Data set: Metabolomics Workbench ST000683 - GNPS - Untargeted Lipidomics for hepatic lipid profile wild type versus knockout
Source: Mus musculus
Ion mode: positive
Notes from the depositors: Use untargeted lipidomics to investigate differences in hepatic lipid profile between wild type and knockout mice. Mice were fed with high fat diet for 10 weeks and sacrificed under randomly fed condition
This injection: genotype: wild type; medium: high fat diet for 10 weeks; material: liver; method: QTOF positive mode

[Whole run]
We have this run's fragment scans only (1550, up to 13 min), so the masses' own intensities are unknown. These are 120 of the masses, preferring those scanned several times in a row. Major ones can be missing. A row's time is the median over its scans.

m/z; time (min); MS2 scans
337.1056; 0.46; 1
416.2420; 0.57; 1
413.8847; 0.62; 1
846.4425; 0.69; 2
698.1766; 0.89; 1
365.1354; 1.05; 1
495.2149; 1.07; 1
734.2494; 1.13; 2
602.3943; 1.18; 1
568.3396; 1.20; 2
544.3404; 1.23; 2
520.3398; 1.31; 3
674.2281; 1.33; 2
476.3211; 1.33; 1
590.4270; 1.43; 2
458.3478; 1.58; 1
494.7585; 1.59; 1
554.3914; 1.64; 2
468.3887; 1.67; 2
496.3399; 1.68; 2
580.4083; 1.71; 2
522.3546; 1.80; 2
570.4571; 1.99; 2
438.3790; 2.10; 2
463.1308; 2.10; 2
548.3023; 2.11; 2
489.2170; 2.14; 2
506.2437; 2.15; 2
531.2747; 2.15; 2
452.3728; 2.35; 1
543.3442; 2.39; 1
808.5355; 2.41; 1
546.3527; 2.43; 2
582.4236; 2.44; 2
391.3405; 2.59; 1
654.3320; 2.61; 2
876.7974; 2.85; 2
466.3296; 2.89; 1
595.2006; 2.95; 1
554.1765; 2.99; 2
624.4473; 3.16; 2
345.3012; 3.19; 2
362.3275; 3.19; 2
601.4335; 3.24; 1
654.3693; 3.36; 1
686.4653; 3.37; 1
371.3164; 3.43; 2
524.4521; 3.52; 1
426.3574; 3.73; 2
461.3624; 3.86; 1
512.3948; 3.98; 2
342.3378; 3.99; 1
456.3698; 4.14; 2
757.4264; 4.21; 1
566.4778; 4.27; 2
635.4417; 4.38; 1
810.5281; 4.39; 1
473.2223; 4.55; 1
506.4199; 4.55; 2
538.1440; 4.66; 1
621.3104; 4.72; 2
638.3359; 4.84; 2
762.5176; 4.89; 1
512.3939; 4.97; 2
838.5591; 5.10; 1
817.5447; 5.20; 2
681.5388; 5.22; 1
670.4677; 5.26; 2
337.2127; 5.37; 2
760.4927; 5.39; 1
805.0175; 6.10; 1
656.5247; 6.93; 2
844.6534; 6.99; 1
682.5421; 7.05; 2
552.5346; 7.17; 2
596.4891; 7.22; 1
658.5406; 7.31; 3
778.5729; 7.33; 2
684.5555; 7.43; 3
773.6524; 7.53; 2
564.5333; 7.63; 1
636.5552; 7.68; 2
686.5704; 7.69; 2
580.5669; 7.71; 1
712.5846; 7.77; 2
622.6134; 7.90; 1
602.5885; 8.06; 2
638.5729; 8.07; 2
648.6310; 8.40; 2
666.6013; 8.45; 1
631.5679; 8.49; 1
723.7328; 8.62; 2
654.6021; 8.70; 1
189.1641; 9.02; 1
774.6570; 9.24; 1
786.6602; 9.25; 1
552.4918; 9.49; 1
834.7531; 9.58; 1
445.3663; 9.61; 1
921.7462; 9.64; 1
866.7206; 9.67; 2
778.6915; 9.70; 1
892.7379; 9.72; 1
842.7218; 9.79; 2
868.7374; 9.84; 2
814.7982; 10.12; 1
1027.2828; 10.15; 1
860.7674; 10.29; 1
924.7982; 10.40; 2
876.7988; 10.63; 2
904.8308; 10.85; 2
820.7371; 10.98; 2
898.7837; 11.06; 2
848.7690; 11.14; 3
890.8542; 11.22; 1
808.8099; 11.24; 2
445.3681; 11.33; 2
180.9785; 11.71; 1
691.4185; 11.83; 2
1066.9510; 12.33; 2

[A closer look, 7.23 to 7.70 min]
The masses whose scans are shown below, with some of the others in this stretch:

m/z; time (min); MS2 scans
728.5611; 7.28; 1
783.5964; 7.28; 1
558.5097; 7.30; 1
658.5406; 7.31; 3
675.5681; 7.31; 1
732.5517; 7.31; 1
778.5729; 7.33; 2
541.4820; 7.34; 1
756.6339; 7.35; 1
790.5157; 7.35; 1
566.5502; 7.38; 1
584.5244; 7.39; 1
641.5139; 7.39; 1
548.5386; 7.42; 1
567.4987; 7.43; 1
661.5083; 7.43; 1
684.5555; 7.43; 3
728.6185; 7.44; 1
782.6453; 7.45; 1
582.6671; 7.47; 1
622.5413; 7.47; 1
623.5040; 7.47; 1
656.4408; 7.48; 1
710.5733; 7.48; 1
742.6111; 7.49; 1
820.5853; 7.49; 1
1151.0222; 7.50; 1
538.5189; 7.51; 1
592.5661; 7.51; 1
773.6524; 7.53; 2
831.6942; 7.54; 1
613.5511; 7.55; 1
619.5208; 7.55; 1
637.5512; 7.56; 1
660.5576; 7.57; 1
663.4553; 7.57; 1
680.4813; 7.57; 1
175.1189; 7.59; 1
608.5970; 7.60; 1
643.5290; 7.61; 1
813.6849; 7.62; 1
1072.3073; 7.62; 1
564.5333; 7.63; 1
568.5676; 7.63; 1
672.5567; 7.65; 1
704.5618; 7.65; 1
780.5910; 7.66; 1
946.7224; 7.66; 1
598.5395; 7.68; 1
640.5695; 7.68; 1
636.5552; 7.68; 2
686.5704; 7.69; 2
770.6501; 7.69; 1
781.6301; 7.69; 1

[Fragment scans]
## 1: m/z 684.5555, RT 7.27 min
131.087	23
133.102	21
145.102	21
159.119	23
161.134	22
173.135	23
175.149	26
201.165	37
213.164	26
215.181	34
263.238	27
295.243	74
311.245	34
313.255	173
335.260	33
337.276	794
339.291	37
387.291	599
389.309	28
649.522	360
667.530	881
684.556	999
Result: Level 3: DG 18:2_22:5 | C43H70O5 | [M+NH4]+.
Annotated peaks: 684.556 C43H74NO5+ (precursor) | 667.530 C43H71O5+ (loss of NH3) | 649.522 C43H69O4+ (loss of H2O + NH3) | 387.291 C25H39O3+ | 339.291 C21H39O3+ | 337.276 C21H37O3+ | 313.255 C22H33O+ | 295.243 C22H31+ | 201.165 C15H21+

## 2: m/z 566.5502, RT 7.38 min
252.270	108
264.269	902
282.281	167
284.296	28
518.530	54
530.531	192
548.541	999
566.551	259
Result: Cer 18:1;O2/18:0, C36H71NO3, [M+H]+; ceramide by its class-specific fragments.
Annotated peaks: 566.551 C36H72NO3+ (precursor) | 548.541 C36H70NO2+ (loss of H2O) | 530.531 C36H68NO+ (loss of 2 H2O) | 518.530 C35H68NO+ (loss of CH4O2) | 282.281 C18H36NO+ | 264.269 C18H34N+ | 252.270 C17H34N+

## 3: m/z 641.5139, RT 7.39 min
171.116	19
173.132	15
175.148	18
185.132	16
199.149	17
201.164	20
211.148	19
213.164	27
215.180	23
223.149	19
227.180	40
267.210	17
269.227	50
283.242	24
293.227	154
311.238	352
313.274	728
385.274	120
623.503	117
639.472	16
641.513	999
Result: Ion C41H69O5+, likely [M+H]+ of C41H68O5; structure open. Estimated probability 0.99. Likely class: Glycerolipids.
Annotated peaks: 641.513 C41H69O5+ (precursor) | 623.503 C41H67O4+ (loss of H2O) | 385.274 C25H37O3+ | 313.274 C19H37O3+ | 311.238 C22H31O+ | 293.227 C22H29+ | 269.227 C20H29+ | 227.180 C17H23+

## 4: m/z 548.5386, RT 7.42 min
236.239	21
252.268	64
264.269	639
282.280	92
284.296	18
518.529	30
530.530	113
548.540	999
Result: Appears at about the same time as scan 2, and the two masses fit one molecule, C36H71NO3, as [M+H]+ there and [M+H-H2O]+ here. That would make the ion C36H70NO2+.
Annotated peaks: 548.540 C36H70NO2+ (precursor) | 530.530 C36H68NO+ (loss of H2O) | 518.529 C35H68NO+ (loss of CH2O) | 282.280 C18H36NO+ | 264.269 C18H34N+ | 252.268 C17H34N+

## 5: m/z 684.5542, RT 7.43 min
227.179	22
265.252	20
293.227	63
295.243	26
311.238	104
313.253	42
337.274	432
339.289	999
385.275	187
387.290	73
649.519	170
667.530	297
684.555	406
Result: Fragments are those of a diacylglycerol. Mass fits DG 40:7, C43H70O5, as [M+NH4]+. Sum composition; the individual chains are not resolved.
Annotated peaks: 684.555 C43H74NO5+ (precursor) | 667.530 C43H71O5+ (loss of NH3) | 649.519 C43H69O4+ (loss of H2O + NH3) | 387.290 C25H39O3+ | 385.275 C25H37O3+ | 339.289 C21H39O3+ | 337.274 C21H37O3+ | 313.253 C22H33O+ | 311.238 C22H31O+ | 293.227 C22H29+

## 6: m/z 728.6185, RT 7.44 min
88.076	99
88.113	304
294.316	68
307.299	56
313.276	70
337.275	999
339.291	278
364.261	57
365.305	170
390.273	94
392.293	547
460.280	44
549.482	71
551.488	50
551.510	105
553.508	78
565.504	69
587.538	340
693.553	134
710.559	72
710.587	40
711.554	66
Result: Tentative composition C46H82NO5+. Estimated probability 0.52.
Annotated peaks: 587.538 C39H71O3+ (loss of C7H11NO2) | 551.510 C38H65NO+• | 392.293 C27H38NO+ | 365.305 C23H41O3+ | 339.291 C21H39O3+ | 337.275 C21H37O3+ | 313.276 C19H37O3+ | 307.299 C21H39O+ | 294.316 C20H40N+ | 88.113 C5H14N+ | 88.076 C4H10NO+

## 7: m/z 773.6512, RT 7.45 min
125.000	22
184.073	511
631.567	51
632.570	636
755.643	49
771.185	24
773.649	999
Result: Fragments are those of a sphingomyelin. Mass fits SM 39:1;O2, C44H89N2O6P, as [M+H]+. Only the total of carbons and double bonds is known.
Annotated peaks: 773.649 C44H90N2O6P+ (precursor) | 755.643 C44H88N2O5P+ (loss of H2O) | 184.073 C5H15NO4P+

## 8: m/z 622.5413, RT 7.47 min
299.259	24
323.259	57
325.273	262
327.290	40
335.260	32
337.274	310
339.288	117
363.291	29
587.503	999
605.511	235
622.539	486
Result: diacylglycerol; DG 35:3; C38H68O5; [M+NH4]+. Only the total of carbons and double bonds is known.
Annotated peaks: 622.539 C38H72NO5+ (precursor) | 605.511 C38H69O5+ (loss of NH3) | 587.503 C38H67O4+ (loss of H2O + NH3) | 339.288 C21H39O3+ | 337.274 C21H37O3+ | 327.290 C20H39O3+ | 325.273 C20H37O3+ | 323.259 C20H35O3+

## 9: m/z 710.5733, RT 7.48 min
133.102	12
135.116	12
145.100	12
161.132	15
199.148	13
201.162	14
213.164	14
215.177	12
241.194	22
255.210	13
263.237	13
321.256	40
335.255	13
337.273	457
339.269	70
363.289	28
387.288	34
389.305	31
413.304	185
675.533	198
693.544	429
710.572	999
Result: Level 3: DG 18:2_24:6 | C45H72O5 | [M+NH4]+.
Annotated peaks: 710.572 C45H76NO5+ (precursor) | 693.544 C45H73O5+ (loss of NH3) | 675.533 C45H71O4+ (loss of H2O + NH3) | 413.304 C27H41O3+ | 389.305 C25H41O3+ | 387.288 C25H39O3+ | 363.289 C23H39O3+ | 339.269 C24H35O+ | 337.273 C21H37O3+ | 321.256 C24H33+ | 241.194 C18H25+

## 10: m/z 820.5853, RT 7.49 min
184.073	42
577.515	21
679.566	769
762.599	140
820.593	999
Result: Level 4: C47H83NO8P+.
Annotated peaks: 820.593 C47H83NO8P+ (precursor) | 679.566 C45H75O4+ (loss of C2H8NO4P) | 184.073 C5H15NO4P+

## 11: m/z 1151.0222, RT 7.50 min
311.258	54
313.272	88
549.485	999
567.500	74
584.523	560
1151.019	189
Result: Tentative composition C70H136NO10+. This ion alone may not settle the call. Some main peaks are unassigned, so the spectrum may be mixed.

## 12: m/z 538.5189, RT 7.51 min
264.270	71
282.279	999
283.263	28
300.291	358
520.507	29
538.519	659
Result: Ion C34H68NO3+, likely [M+H]+ of C34H67NO3; structure open. Estimated probability 0.93. Likely class: Fatty Acyls.
Candidates for C34H67NO3 [M+H]+, with the chance of each: 0.28 2-(hexadecanoylamino)ethyl hexadecanoate, CCCCCCCCCCCCCCCC(=O)NCCOC(=O)CCCCCCCCCCCCCCC | 0.18 N-hexadecanoyl-N-(2-hydroxyethyl)hexadecanamide, CCCCCCCCCCCCCCCC(=O)N(CCO)C(=O)CCCCCCCCCCCCCCC | 0.04 2-(2-heptylnonanoylamino)ethyl 2-hexyldecanoate, CCCCCCCCC(CCCCCC)C(=O)OCCNC(=O)C(CCCCCCC)CCCCCCC | 0.50 something else
Annotated peaks: 538.519 C34H68NO3+ (precursor) | 300.291 C18H38NO2+ | 282.279 C18H36NO+ | 264.270 C18H34N+

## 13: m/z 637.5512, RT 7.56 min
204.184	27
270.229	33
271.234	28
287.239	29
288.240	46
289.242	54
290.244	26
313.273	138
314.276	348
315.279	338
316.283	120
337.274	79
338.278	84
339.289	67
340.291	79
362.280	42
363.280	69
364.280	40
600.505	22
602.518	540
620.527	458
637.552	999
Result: Losses from the precursor: NH3 to 620.527, H2O + NH3 to 602.518.

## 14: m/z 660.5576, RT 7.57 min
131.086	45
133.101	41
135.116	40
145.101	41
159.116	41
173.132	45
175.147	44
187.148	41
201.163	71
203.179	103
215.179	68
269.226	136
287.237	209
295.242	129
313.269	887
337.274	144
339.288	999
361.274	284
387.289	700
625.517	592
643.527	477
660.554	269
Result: Level 3: DG 38:5 | C41H70O5 | [M+NH4]+. Sum composition; the individual chains are not resolved.
Annotated peaks: 660.554 C41H74NO5+ (precursor) | 643.527 C41H71O5+ (loss of NH3) | 625.517 C41H69O4+ (loss of H2O + NH3) | 387.289 C25H39O3+ | 361.274 C23H37O3+ | 339.288 C21H39O3+ | 337.274 C21H37O3+ | 295.242 C22H31+ | 287.237 C20H31O+ | 269.226 C20H29+ | 215.179 C16H23+ | 203.179 C15H23+ | 201.163 C15H21+ | 187.148 C14H19+ | 175.147 C13H19+ | 173.132 C13H17+ | 159.116 C12H15+ | 145.101 C11H13+ | 133.101 C10H13+ | 131.086 C10H11+

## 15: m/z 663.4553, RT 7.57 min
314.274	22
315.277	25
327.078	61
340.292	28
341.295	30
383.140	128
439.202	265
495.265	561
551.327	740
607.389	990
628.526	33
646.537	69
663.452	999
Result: Tentative: Tris(2,4-di-tert-butylphenyl)phosphate (C42H63O4P, [M+H]+), CC(C)(C)c1ccc(OP(=O)(Oc2ccc(C(C)(C)C)cc2C(C)(C)C)Oc2ccc(C(C)(C)C)cc2C(C)(C)C)c(C(C)(C)C)c1, or a close isomer. Class: Organic acids and derivatives / Organic phosphoric acids and derivatives.
Annotated peaks: 663.452 C42H64O4P+ (precursor) | 607.389 C38H56O4P+ (loss of C4H8) | 551.327 C34H48O4P+ (loss of C8H16) | 495.265 C30H40O4P+ (loss of C12H24) | 439.202 C26H32O4P+ | 383.140 C22H24O4P+

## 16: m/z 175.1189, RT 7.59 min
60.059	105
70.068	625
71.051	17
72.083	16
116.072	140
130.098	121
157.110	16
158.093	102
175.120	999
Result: [M+H]+ of Arginine (C6H14N4O2); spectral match. N=C(N)NCCCC(N)C(=O)O Stereochemistry is not determined. Belongs to Organic acids and derivatives / Carboxylic acids and derivatives.
Annotated peaks: 175.120 C6H15N4O2+ (precursor) | 158.093 C6H12N3O2+ (loss of NH3) | 130.098 C5H12N3O+ (loss of CH3NO) | 116.072 C5H10NO2+ (*CCCC(N)C(=O)O)

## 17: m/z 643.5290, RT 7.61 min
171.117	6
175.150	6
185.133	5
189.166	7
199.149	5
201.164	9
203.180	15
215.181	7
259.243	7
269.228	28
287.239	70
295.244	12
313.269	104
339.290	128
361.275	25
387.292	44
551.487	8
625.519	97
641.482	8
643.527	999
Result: Comes out with scan 14, and the two masses fit one molecule, C41H70O5, as [M+NH4]+ there and [M+H]+ here. So this ion is probably C41H71O5+.
Annotated peaks: 643.527 C41H71O5+ (precursor) | 625.519 C41H69O4+ (loss of H2O) | 387.292 C25H39O3+ | 361.275 C23H37O3+ | 339.290 C21H39O3+ | 295.244 C22H31+ | 287.239 C20H31O+ | 269.228 C20H29+ | 259.243 C19H31+ | 215.181 C16H23+ | 203.180 C15H23+ | 201.164 C15H21+ | 185.133 C14H17+ | 171.117 C13H15+

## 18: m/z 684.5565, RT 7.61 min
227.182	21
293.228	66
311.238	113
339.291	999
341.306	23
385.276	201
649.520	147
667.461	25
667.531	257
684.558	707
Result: DG 18:1_22:6, C43H70O5, [M+NH4]+; diacylglycerol by its class-specific fragments. Chain lengths come from the fragments; sn-positions and double-bond positions are open.
Annotated peaks: 684.558 C43H74NO5+ (precursor) | 667.531 C43H71O5+ (loss of NH3) | 649.520 C43H69O4+ (loss of H2O + NH3) | 385.276 C25H37O3+ | 339.291 C21H39O3+ | 311.238 C22H31O+ | 293.228 C22H29+

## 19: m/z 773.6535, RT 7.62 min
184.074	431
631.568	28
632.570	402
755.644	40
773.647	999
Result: Fragments are those of a sphingomyelin. Mass fits SM 39:1;O2, C44H89N2O6P, as [M+H]+. Only the total of carbons and double bonds is known.
Annotated peaks: 773.647 C44H90N2O6P+ (precursor) | 755.644 C44H88N2O5P+ (loss of H2O) | 184.074 C5H15NO4P+

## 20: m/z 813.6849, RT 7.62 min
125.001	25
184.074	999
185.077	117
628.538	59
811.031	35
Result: sphingomyelin; SM 42:2;O2; C47H93N2O6P; [M+H]+.
Annotated peaks: 184.074 C5H15NO4P+

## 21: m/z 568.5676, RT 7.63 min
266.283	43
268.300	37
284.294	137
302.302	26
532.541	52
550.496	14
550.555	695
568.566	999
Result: [M+H]+ of Cer 36:0;O2, C36H73NO3; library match, given at the level the spectrum supports. Class: ceramide.
Annotated peaks: 568.566 C36H74NO3+ (precursor) | 550.555 C36H72NO2+ (loss of H2O) | 284.294 C18H38NO+ | 266.283 C18H36N+

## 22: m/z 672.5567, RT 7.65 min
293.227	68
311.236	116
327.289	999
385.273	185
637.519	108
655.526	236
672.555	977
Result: DG 17:0_22:6, C42H70O5, [M+NH4]+; diacylglycerol by its class-specific fragments. Double-bond positions are not determined.
Annotated peaks: 672.555 C42H74NO5+ (precursor) | 637.519 C42H69O4+ (loss of H2O + NH3) | 385.273 C25H37O3+ | 327.289 C20H39O3+ | 311.236 C22H31O+ | 293.227 C22H29+

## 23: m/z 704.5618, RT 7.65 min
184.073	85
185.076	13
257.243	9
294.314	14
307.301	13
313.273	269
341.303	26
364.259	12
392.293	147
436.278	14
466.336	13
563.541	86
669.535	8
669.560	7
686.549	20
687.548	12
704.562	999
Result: The ion is C39H79NO7P+. Estimated probability 0.99. Likely class: Glycerophospholipids.
Annotated peaks: 704.562 C39H79NO7P+ (precursor) | 686.549 C39H77NO6P+ (loss of H2O) | 563.541 C37H71O3+ (loss of C2H8NO4P) | 392.293 C20H43NO4P+ | 313.273 C19H37O3+ | 307.301 C21H39O+ | 294.314 C20H40N+ | 184.073 C5H15NO4P+

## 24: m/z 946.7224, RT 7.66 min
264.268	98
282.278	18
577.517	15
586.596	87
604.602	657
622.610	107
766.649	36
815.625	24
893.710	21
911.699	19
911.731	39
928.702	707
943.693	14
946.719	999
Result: The ion is C52H100NO13+. Estimated probability 1.00. Likely class: Sphingolipids.
Annotated peaks: 946.719 C52H100NO13+ (precursor) | 622.610 C40H80NO3+ | 604.602 C40H78NO2+ | 586.596 C40H76NO+ | 264.268 C18H34N+

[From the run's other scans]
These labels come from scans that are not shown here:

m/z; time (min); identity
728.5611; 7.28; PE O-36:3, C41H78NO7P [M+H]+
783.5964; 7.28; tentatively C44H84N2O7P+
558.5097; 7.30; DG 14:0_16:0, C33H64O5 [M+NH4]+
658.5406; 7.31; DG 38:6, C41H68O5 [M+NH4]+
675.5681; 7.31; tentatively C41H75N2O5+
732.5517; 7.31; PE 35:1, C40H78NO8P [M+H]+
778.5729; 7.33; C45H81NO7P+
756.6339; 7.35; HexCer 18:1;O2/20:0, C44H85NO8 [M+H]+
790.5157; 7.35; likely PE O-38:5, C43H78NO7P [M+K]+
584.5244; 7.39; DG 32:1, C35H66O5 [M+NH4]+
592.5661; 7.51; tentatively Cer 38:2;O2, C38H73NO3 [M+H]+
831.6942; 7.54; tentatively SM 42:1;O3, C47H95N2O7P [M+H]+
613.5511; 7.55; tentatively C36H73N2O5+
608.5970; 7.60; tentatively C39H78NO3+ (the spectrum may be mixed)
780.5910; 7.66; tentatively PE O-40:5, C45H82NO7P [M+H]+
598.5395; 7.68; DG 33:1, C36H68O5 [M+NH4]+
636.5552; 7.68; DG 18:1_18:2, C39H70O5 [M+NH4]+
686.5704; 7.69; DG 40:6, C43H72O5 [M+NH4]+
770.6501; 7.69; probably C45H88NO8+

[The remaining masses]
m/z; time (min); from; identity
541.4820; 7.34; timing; probably [M+H]+ of the molecule that gives 558.5097 (DG 14:0_16:0)
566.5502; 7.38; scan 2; Cer 18:1;O2/18:0, C36H71NO3 [M+H]+
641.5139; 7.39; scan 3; probably C41H68O5 [M+H]+
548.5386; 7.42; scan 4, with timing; probably [M+H-H2O]+ of the molecule that gives 566.5502 (Cer 18:1;O2/18:0)
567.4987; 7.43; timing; probably [M+H]+ of the molecule that gives 584.5244 (DG 32:1)
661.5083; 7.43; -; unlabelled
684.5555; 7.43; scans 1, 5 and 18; DG 18:2_22:5, C43H70O5 [M+NH4]+
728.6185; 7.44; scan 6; tentatively C46H82NO5+
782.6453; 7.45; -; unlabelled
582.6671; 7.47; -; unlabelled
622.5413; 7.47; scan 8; DG 35:3, C38H68O5 [M+NH4]+
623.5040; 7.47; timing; probably [M+H-H2O]+ of the molecule that gives 641.5139 (C41H68O5)
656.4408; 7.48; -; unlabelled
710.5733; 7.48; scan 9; DG 18:2_24:6, C45H72O5 [M+NH4]+
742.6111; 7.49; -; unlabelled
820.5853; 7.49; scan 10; C47H83NO8P+
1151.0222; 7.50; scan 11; tentatively C70H136NO10+ (the spectrum may be mixed)
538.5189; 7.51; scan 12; probably C34H67NO3 [M+H]+
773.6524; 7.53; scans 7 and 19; SM 39:1;O2, C44H89N2O6P [M+H]+
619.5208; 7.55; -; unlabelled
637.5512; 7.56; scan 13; unlabelled
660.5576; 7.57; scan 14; DG 38:5, C41H70O5 [M+NH4]+
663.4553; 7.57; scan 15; tentatively Tris(2,4-di-tert-butylphenyl)phosphate or an isomer, C42H63O4P [M+H]+, usually a lab contaminant
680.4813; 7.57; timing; probably [M+NH4]+ of the molecule that gives 663.4553 (tentatively Tris(2,4-di-tert-butylphenyl)phosphate or an isomer), usually a lab contaminant
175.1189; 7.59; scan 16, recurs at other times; putatively Arginine, C6H14N4O2 [M+H]+ (perhaps background, or a peak's tail)
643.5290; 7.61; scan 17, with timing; probably [M+H]+ of the molecule that gives 660.5576 (DG 38:5)
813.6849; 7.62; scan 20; SM 42:2;O2, C47H93N2O6P [M+H]+
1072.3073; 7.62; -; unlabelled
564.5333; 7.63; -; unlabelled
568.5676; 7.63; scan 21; putatively Cer 36:0;O2, C36H73NO3 [M+H]+
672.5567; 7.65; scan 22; DG 17:0_22:6, C42H70O5 [M+NH4]+
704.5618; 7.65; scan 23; C39H79NO7P+
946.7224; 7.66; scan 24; C52H100NO13+
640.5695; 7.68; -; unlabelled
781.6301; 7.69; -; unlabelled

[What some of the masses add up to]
- At 7.30 min, 2 masses probably come from one molecule, DG 14:0_16:0 (C33H64O5): 558.5097 [M+NH4]+ and 541.4820 [M+H]+.
- At 7.38 min, 2 masses probably come from one molecule, Cer 18:1;O2/18:0 (C36H71NO3): 566.5502 [M+H]+ and 548.5386 [M+H-H2O]+.
- At 7.39 min, 2 masses probably come from one molecule, DG 32:1 (C35H66O5): 584.5244 [M+NH4]+ and 567.4987 [M+H]+.
- At 7.39 min, 2 masses probably come from one molecule, C41H68O5: 641.5139 [M+H]+ and 623.5040 [M+H-H2O]+.
- At 7.57 min, 2 masses probably come from one molecule, DG 38:5 (C41H70O5): 660.5576 [M+NH4]+ and 643.5290 [M+H]+.
- At 7.57 min, 2 masses probably come from one molecule, tentatively Tris(2,4-di-tert-butylphenyl)phosphate or an isomer (C42H63O4P), usually a lab contaminant: 663.4553 [M+H]+ and 680.4813 [M+NH4]+.